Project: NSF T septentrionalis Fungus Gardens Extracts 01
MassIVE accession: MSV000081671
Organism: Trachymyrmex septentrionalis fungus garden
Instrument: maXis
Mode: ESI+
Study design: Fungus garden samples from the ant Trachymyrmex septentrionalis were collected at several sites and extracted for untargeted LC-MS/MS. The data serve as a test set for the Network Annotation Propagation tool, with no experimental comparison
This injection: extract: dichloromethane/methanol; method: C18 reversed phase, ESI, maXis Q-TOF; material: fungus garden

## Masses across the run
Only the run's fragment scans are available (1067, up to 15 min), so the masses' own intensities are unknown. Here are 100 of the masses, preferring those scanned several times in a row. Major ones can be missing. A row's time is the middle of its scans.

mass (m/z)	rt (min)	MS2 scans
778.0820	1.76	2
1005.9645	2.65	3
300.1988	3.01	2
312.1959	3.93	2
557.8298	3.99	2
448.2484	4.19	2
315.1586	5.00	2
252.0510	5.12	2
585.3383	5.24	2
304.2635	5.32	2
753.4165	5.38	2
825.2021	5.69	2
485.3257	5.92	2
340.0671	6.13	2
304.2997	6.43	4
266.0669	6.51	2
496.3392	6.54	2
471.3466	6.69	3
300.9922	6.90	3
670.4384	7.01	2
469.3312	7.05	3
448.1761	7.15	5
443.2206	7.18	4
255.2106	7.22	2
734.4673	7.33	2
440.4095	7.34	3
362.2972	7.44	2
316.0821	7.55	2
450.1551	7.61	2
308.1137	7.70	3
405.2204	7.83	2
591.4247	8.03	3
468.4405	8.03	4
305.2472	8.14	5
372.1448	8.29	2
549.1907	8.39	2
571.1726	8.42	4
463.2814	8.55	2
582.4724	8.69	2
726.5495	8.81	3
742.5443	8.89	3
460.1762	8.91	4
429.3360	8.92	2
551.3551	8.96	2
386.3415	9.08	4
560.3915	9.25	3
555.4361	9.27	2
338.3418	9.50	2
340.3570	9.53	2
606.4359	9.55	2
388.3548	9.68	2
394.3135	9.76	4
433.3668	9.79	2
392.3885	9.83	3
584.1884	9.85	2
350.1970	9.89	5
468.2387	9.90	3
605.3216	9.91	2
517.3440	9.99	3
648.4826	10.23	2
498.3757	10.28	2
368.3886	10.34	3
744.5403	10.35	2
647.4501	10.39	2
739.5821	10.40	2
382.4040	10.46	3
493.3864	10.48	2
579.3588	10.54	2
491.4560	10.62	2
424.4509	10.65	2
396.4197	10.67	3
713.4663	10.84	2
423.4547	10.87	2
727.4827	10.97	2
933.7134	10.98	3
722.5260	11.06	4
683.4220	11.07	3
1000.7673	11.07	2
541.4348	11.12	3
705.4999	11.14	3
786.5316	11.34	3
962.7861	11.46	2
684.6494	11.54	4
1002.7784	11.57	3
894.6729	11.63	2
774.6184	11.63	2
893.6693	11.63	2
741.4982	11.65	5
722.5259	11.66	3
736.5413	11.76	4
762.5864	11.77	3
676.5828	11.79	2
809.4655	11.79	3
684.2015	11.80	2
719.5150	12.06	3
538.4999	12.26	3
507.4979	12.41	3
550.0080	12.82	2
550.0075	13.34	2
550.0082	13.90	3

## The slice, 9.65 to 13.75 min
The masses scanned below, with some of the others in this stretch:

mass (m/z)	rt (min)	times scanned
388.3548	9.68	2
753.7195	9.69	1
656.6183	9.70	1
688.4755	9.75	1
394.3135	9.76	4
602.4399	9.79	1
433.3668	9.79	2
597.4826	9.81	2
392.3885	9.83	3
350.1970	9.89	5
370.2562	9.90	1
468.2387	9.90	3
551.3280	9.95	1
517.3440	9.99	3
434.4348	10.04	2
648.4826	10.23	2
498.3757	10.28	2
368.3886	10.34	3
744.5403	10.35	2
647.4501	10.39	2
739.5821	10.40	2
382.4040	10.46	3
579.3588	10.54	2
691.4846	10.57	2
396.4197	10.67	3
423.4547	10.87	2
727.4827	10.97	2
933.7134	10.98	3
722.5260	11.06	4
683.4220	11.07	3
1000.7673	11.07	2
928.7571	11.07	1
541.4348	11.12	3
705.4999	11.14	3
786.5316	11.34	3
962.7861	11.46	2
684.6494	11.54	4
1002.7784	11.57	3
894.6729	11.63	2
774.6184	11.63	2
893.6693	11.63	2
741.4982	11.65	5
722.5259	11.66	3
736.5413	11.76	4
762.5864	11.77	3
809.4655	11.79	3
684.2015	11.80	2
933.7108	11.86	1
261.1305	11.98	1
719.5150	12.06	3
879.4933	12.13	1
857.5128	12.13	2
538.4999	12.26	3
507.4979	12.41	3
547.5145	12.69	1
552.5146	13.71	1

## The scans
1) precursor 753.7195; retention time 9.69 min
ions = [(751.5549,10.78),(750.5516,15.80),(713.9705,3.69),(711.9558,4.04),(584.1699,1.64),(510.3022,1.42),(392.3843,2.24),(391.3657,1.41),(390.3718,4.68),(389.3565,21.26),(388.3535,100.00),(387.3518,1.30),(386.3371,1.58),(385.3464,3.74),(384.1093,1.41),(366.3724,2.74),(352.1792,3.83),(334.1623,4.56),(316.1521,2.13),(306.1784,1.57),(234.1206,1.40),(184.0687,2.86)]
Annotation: Best ion formula, uncertain: C48H94N2NaO2+. This ion alone may not settle the call.
Peaks:
m/z 388.3535 C24H47NNaO+

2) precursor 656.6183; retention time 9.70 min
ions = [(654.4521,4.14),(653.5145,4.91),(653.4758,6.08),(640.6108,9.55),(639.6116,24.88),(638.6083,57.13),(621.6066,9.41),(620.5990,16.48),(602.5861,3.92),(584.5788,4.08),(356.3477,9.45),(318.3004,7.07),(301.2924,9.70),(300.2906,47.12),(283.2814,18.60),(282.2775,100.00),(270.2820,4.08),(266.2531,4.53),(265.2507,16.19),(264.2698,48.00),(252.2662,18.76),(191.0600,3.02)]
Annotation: Ion C40H82NO5+, likely [M+H]+ of C40H81NO5; structure open. A better scan would help confirm this.
Peaks:
m/z 638.6083 C40H80NO4+ (H2O lost)
m/z 620.5990 C40H78NO3+ (2 H2O lost)
m/z 584.5788 C40H74NO+
m/z 318.3004 C18H40NO3+
m/z 300.2906 C18H38NO2+
m/z 282.2775 C18H36NO+

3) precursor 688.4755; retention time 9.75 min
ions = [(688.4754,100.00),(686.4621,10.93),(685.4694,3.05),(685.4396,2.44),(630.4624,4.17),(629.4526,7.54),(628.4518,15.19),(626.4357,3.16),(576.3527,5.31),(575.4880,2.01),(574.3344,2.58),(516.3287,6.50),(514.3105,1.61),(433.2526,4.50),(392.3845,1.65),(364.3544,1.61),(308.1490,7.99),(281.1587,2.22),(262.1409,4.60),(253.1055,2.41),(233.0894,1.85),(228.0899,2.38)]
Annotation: Best ion formula, uncertain: C38H67NNaO8+.
Peaks:
m/z 688.4754 C38H67NNaO8+ precursor
m/z 628.4518 C36H63NNaO6+ (C2H4O2 lost)
m/z 626.4357 C36H61NNaO6+ (C2H6O2 lost)
m/z 576.3527 C30H51NNaO8+
m/z 574.3344 C30H49NNaO8+
m/z 516.3287 C28H47NNaO6+
m/z 392.3845 C24H51NNaO+
m/z 364.3544 C22H47NNaO+
m/z 308.1490 C16H22NO5+
m/z 281.1587 C12H25O7+
m/z 262.1409 C13H21NNaO3+
m/z 253.1055 C11H18NaO5+

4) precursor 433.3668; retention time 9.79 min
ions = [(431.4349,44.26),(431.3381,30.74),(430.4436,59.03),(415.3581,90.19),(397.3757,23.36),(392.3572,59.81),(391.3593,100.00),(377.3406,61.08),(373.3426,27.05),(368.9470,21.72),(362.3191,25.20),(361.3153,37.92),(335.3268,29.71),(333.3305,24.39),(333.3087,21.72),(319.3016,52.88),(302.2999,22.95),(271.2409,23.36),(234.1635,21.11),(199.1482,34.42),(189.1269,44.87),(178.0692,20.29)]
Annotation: Best ion formula, uncertain: C28H49O3+.

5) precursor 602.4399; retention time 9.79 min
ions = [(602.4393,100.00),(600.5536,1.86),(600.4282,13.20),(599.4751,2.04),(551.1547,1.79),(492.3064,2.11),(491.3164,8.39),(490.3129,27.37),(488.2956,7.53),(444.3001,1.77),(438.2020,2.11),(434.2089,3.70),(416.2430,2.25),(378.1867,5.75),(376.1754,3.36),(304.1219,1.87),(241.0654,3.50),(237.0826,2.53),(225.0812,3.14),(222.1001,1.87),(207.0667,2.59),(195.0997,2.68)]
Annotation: Best ion formula, uncertain: C34H61NNaO6+. A better scan would help confirm this.
Peaks:
m/z 602.4393 C34H61NNaO6+ precursor
m/z 490.3129 C26H45NNaO6+
m/z 488.2956 C26H43NNaO6+
m/z 378.1867 C18H29NNaO6+
m/z 195.0997 C9H16NaO3+

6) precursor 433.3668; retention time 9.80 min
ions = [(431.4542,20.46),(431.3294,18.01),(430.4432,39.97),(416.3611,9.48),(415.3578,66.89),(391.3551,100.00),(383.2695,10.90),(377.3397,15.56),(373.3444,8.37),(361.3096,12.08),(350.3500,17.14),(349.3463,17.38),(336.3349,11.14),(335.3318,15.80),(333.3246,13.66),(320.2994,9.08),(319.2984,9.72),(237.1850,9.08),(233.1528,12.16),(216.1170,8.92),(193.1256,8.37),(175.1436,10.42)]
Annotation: The ion is C28H49O3+.
Peaks:
m/z 415.3578 C28H47O2+ (H2O lost)
m/z 391.3551 C26H47O2+ (C2H2O lost)
m/z 377.3397 C25H45O2+ (C3H4O lost)
m/z 373.3444 C26H45O+ (C2H4O2 lost)
m/z 361.3096 C24H41O2+ (C4H8O lost)
m/z 349.3463 C24H45O+ (C4H4O2 lost)
m/z 335.3318 C23H43O+ (C5H6O2 lost)
m/z 319.2984 C22H39O+
m/z 237.1850 C15H25O2+
m/z 233.1528 C15H21O2+

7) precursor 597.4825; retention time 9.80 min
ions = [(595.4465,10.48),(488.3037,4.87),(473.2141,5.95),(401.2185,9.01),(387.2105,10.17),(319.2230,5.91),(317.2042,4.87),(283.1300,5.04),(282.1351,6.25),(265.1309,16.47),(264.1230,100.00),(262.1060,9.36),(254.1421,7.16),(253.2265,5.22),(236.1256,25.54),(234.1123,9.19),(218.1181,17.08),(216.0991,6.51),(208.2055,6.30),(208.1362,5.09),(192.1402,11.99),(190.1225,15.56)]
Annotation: Best ion formula, uncertain: C34H65N2O6+. This ion alone may not settle the call.
Peaks:
m/z 319.2230 C15H31N2O5+
m/z 265.1309 C14H19NO4+•
m/z 264.1230 C14H18NO4+
m/z 262.1060 C14H16NO4+
m/z 253.2265 C15H29N2O+
m/z 234.1123 C13H16NO3+
m/z 218.1181 C13H16NO2+
m/z 208.2055 C14H26N+
m/z 190.1225 C12H16NO+

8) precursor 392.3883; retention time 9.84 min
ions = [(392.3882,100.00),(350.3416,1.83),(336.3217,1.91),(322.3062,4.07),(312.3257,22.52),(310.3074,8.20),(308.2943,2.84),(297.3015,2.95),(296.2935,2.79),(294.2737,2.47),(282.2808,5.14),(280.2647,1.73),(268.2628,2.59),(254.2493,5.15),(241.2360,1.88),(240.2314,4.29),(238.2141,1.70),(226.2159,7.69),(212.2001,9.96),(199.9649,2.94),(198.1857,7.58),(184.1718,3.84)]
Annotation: Tentatively N-octyloctadeca-9,12-dienamide, CCCCCC=CCC=CCCCCCCCC(=O)NCCCCCCCC or a related isomer (C26H49NO, [M+H]+).
Chance of each structure for C26H49NO [M+H]+:
0.18 N-octyloctadeca-9,12-dienamide, CCCCCC=CCC=CCCCCCCCC(=O)NCCCCCCCC
0.82 not listed
Peaks:
m/z 392.3882 C26H50NO+ precursor
m/z 350.3416 C23H44NO+ (C3H6 lost)
m/z 312.3257 C20H42NO+ (C6H8 lost)
m/z 308.2943 C20H38NO+ (C6H12 lost)
m/z 296.2935 C19H38NO+ (C7H12 lost)
m/z 268.2628 C17H34NO+
m/z 240.2314 C15H30NO+
m/z 226.2159 C14H28NO+
m/z 212.2001 C13H26NO+
m/z 198.1857 C12H24NO+

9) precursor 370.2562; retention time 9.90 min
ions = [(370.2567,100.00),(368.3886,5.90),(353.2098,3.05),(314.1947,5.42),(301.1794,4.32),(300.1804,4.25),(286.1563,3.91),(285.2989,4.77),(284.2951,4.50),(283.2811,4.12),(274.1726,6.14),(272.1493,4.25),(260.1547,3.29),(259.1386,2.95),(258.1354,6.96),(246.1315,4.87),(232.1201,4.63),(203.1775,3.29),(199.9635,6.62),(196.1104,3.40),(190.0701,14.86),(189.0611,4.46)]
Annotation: Mass differences fit C4H8 to 314.1947.

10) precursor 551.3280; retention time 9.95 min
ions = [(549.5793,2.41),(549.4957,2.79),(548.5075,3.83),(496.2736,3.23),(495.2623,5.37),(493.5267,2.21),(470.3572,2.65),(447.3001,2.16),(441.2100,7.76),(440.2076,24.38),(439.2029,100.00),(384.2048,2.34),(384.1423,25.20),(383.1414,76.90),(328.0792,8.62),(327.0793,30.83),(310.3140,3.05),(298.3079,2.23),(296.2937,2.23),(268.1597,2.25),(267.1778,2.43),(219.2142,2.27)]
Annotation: Ion C34H48O4P+, likely [M+H]+ of C34H47O4P; structure open.
Chance of each structure for C34H47O4P [M+H]+:
0.21 bis(2,4-ditert-butylphenyl) phenyl phosphate, CC(C)(C)c1ccc(OP(=O)(Oc2ccccc2)Oc2ccc(C(C)(C)C)cc2C(C)(C)C)c(C(C)(C)C)c1
0.03 CC(C)(C)c1ccc(OP(=O)(Oc2ccc(C(C)(C)C)cc2)Oc2ccc(C(C)(C)C)cc2C(C)(C)C)cc1 (in silico)
0.76 not listed
Peaks:
m/z 439.2029 C26H32O4P+
m/z 383.1414 C22H24O4P+
m/z 327.0793 C18H16O4P+

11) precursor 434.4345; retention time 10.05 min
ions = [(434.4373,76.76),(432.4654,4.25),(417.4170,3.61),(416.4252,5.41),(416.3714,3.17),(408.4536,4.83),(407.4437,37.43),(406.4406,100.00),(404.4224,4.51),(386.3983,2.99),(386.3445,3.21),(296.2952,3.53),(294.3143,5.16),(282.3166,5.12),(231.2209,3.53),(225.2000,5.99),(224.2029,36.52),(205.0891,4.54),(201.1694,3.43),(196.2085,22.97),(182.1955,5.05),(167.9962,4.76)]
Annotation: Best ion formula, uncertain: C29H56NO+.
Peaks:
m/z 434.4373 C29H56NO+ precursor
m/z 416.4252 C29H54N+ (H2O lost)
m/z 406.4406 C28H56N+ (CO lost)
m/z 294.3143 C20H40N+
m/z 282.3166 C19H40N+

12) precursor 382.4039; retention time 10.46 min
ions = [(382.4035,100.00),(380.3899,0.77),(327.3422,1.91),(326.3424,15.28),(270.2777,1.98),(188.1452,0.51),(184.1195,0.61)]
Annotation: Ion C25H52NO+, likely [M+H]+ of C25H51NO; structure open.
Peaks:
m/z 382.4035 C25H52NO+ precursor
m/z 326.3424 C21H44NO+ (C4H8 lost)
m/z 270.2777 C17H36NO+

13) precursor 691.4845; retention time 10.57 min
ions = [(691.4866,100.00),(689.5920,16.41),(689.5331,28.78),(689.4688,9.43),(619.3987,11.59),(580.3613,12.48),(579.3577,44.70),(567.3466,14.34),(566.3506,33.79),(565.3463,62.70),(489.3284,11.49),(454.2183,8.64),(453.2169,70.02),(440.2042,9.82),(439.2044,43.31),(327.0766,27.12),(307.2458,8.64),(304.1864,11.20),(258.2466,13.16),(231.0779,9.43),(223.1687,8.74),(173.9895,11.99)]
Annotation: Tentative formulas, best first: C44H68O4P+, score 0.11.

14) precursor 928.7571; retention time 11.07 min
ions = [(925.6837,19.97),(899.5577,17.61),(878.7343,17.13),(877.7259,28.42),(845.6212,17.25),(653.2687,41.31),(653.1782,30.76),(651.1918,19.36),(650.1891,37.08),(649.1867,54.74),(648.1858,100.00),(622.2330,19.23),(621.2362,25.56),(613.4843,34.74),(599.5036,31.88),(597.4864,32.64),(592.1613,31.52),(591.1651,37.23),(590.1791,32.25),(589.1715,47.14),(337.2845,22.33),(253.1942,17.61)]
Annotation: Best ion formula, uncertain: C57H102NO8+. This spectrum alone may not be enough to confirm it. Much of the strong signal is not assigned to this ion.

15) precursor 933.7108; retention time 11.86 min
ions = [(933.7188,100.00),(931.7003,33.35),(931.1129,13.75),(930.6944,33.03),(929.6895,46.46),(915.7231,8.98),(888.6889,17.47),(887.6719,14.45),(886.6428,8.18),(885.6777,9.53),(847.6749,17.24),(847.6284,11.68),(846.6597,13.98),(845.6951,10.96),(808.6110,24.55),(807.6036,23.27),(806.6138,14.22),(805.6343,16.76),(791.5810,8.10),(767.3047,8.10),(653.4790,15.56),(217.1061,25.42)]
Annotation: Mass differences fit CH3NO to 888.6889, C2H6O to 887.6719.

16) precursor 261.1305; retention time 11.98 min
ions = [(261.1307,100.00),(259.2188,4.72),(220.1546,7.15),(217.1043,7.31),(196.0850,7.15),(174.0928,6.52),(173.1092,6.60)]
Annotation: [M+Na]+ of C10H22O6, probably pentaethylene glycol, OCCOCCOCCOCCOCCO.

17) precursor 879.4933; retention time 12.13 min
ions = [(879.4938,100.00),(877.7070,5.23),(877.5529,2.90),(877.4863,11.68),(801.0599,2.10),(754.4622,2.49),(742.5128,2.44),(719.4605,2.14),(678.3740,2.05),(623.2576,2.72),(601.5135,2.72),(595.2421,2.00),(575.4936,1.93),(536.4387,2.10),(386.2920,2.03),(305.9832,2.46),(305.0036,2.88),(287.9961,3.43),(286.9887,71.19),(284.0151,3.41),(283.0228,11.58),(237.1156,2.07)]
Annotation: A weak lead: PI 36:5, C45H77O13P, [M+Na]+. A better scan would help confirm this.
Peaks:
m/z 879.4938 C45H77NaO13P+ precursor
m/z 305.0036 C8H11NaO9P+

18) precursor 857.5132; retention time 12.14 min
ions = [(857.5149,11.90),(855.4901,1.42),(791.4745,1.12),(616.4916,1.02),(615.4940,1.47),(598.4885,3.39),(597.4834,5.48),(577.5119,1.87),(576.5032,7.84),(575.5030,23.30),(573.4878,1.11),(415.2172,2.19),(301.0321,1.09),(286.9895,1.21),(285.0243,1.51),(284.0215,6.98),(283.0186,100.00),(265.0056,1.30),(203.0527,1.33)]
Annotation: Elutes with scan 17, and the two masses fit one molecule, C45H77O13P, as [M+Na]+ there and [M+H]+ here. Going by this scan only: Ion C43H79NaO13P+, likely [M+Na]+ of C43H79O13P; structure open.
Peaks:
m/z 857.5149 C43H79NaO13P+ precursor
m/z 283.0186 C6H13NaO9P+

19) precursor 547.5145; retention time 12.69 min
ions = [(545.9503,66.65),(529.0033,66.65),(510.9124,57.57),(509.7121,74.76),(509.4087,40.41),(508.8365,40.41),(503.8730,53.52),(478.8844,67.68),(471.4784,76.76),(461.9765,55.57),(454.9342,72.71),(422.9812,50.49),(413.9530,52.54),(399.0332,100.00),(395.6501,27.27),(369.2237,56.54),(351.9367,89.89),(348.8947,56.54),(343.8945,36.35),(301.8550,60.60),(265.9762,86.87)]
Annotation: Likely inorganic or metal-containing ion.

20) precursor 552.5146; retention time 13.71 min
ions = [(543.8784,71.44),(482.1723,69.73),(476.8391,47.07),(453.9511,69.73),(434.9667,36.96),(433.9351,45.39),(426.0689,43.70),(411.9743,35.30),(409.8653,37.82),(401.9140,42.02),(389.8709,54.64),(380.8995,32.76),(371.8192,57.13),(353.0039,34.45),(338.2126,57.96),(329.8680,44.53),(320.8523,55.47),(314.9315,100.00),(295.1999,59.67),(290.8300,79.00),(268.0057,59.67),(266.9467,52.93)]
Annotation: Likely inorganic or metal-containing ion.

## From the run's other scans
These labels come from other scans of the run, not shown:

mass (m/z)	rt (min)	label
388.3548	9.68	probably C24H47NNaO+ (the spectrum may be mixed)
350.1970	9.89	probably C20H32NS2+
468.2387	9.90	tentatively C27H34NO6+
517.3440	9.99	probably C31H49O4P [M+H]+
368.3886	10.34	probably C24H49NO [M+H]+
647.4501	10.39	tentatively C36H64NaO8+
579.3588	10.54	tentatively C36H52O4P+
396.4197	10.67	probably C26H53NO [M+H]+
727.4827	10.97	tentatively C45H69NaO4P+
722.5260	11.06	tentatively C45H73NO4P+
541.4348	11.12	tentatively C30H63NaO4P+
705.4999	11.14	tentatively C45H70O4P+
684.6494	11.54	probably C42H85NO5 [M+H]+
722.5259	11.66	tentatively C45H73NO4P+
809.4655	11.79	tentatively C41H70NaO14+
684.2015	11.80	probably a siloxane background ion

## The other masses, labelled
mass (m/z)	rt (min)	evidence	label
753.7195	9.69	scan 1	tentatively C48H94N2NaO2+
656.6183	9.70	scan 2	probably C40H81NO5 [M+H]+
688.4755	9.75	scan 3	tentatively C38H67NNaO8+
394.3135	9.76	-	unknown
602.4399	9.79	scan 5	tentatively C34H61NNaO6+
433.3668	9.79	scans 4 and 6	tentatively C28H49O3+
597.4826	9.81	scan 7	tentatively C34H65N2O6+
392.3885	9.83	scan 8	tentatively N-octyloctadeca-9,12-dienamide or an isomer, C26H49NO [M+H]+
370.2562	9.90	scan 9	unknown
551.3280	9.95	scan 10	probably C34H47O4P [M+H]+
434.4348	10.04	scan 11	tentatively C29H56NO+
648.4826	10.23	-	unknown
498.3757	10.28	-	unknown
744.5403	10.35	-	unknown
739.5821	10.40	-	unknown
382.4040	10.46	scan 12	probably C25H51NO [M+H]+
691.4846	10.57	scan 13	unknown
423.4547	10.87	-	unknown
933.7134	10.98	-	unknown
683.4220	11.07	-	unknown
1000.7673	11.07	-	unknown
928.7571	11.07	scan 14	tentatively C57H102NO8+ (the spectrum may be mixed)
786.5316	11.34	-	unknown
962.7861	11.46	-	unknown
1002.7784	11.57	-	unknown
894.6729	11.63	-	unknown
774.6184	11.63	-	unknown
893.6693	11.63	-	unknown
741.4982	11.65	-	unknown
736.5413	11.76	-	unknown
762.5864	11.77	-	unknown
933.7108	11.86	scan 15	unknown
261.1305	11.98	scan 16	likely pentaethylene glycol, C10H22O6 [M+Na]+, usually a lab contaminant
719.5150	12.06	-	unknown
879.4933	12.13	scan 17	tentatively PI 36:5, C45H77O13P [M+Na]+
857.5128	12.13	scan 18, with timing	probably C43H79O13P [M+Na]+, though it may just be [M+H]+ of the molecule that gives 879.4933 (tentatively PI 36:5)
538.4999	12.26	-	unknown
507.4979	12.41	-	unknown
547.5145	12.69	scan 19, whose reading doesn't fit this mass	unknown
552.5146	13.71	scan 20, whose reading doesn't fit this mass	unknown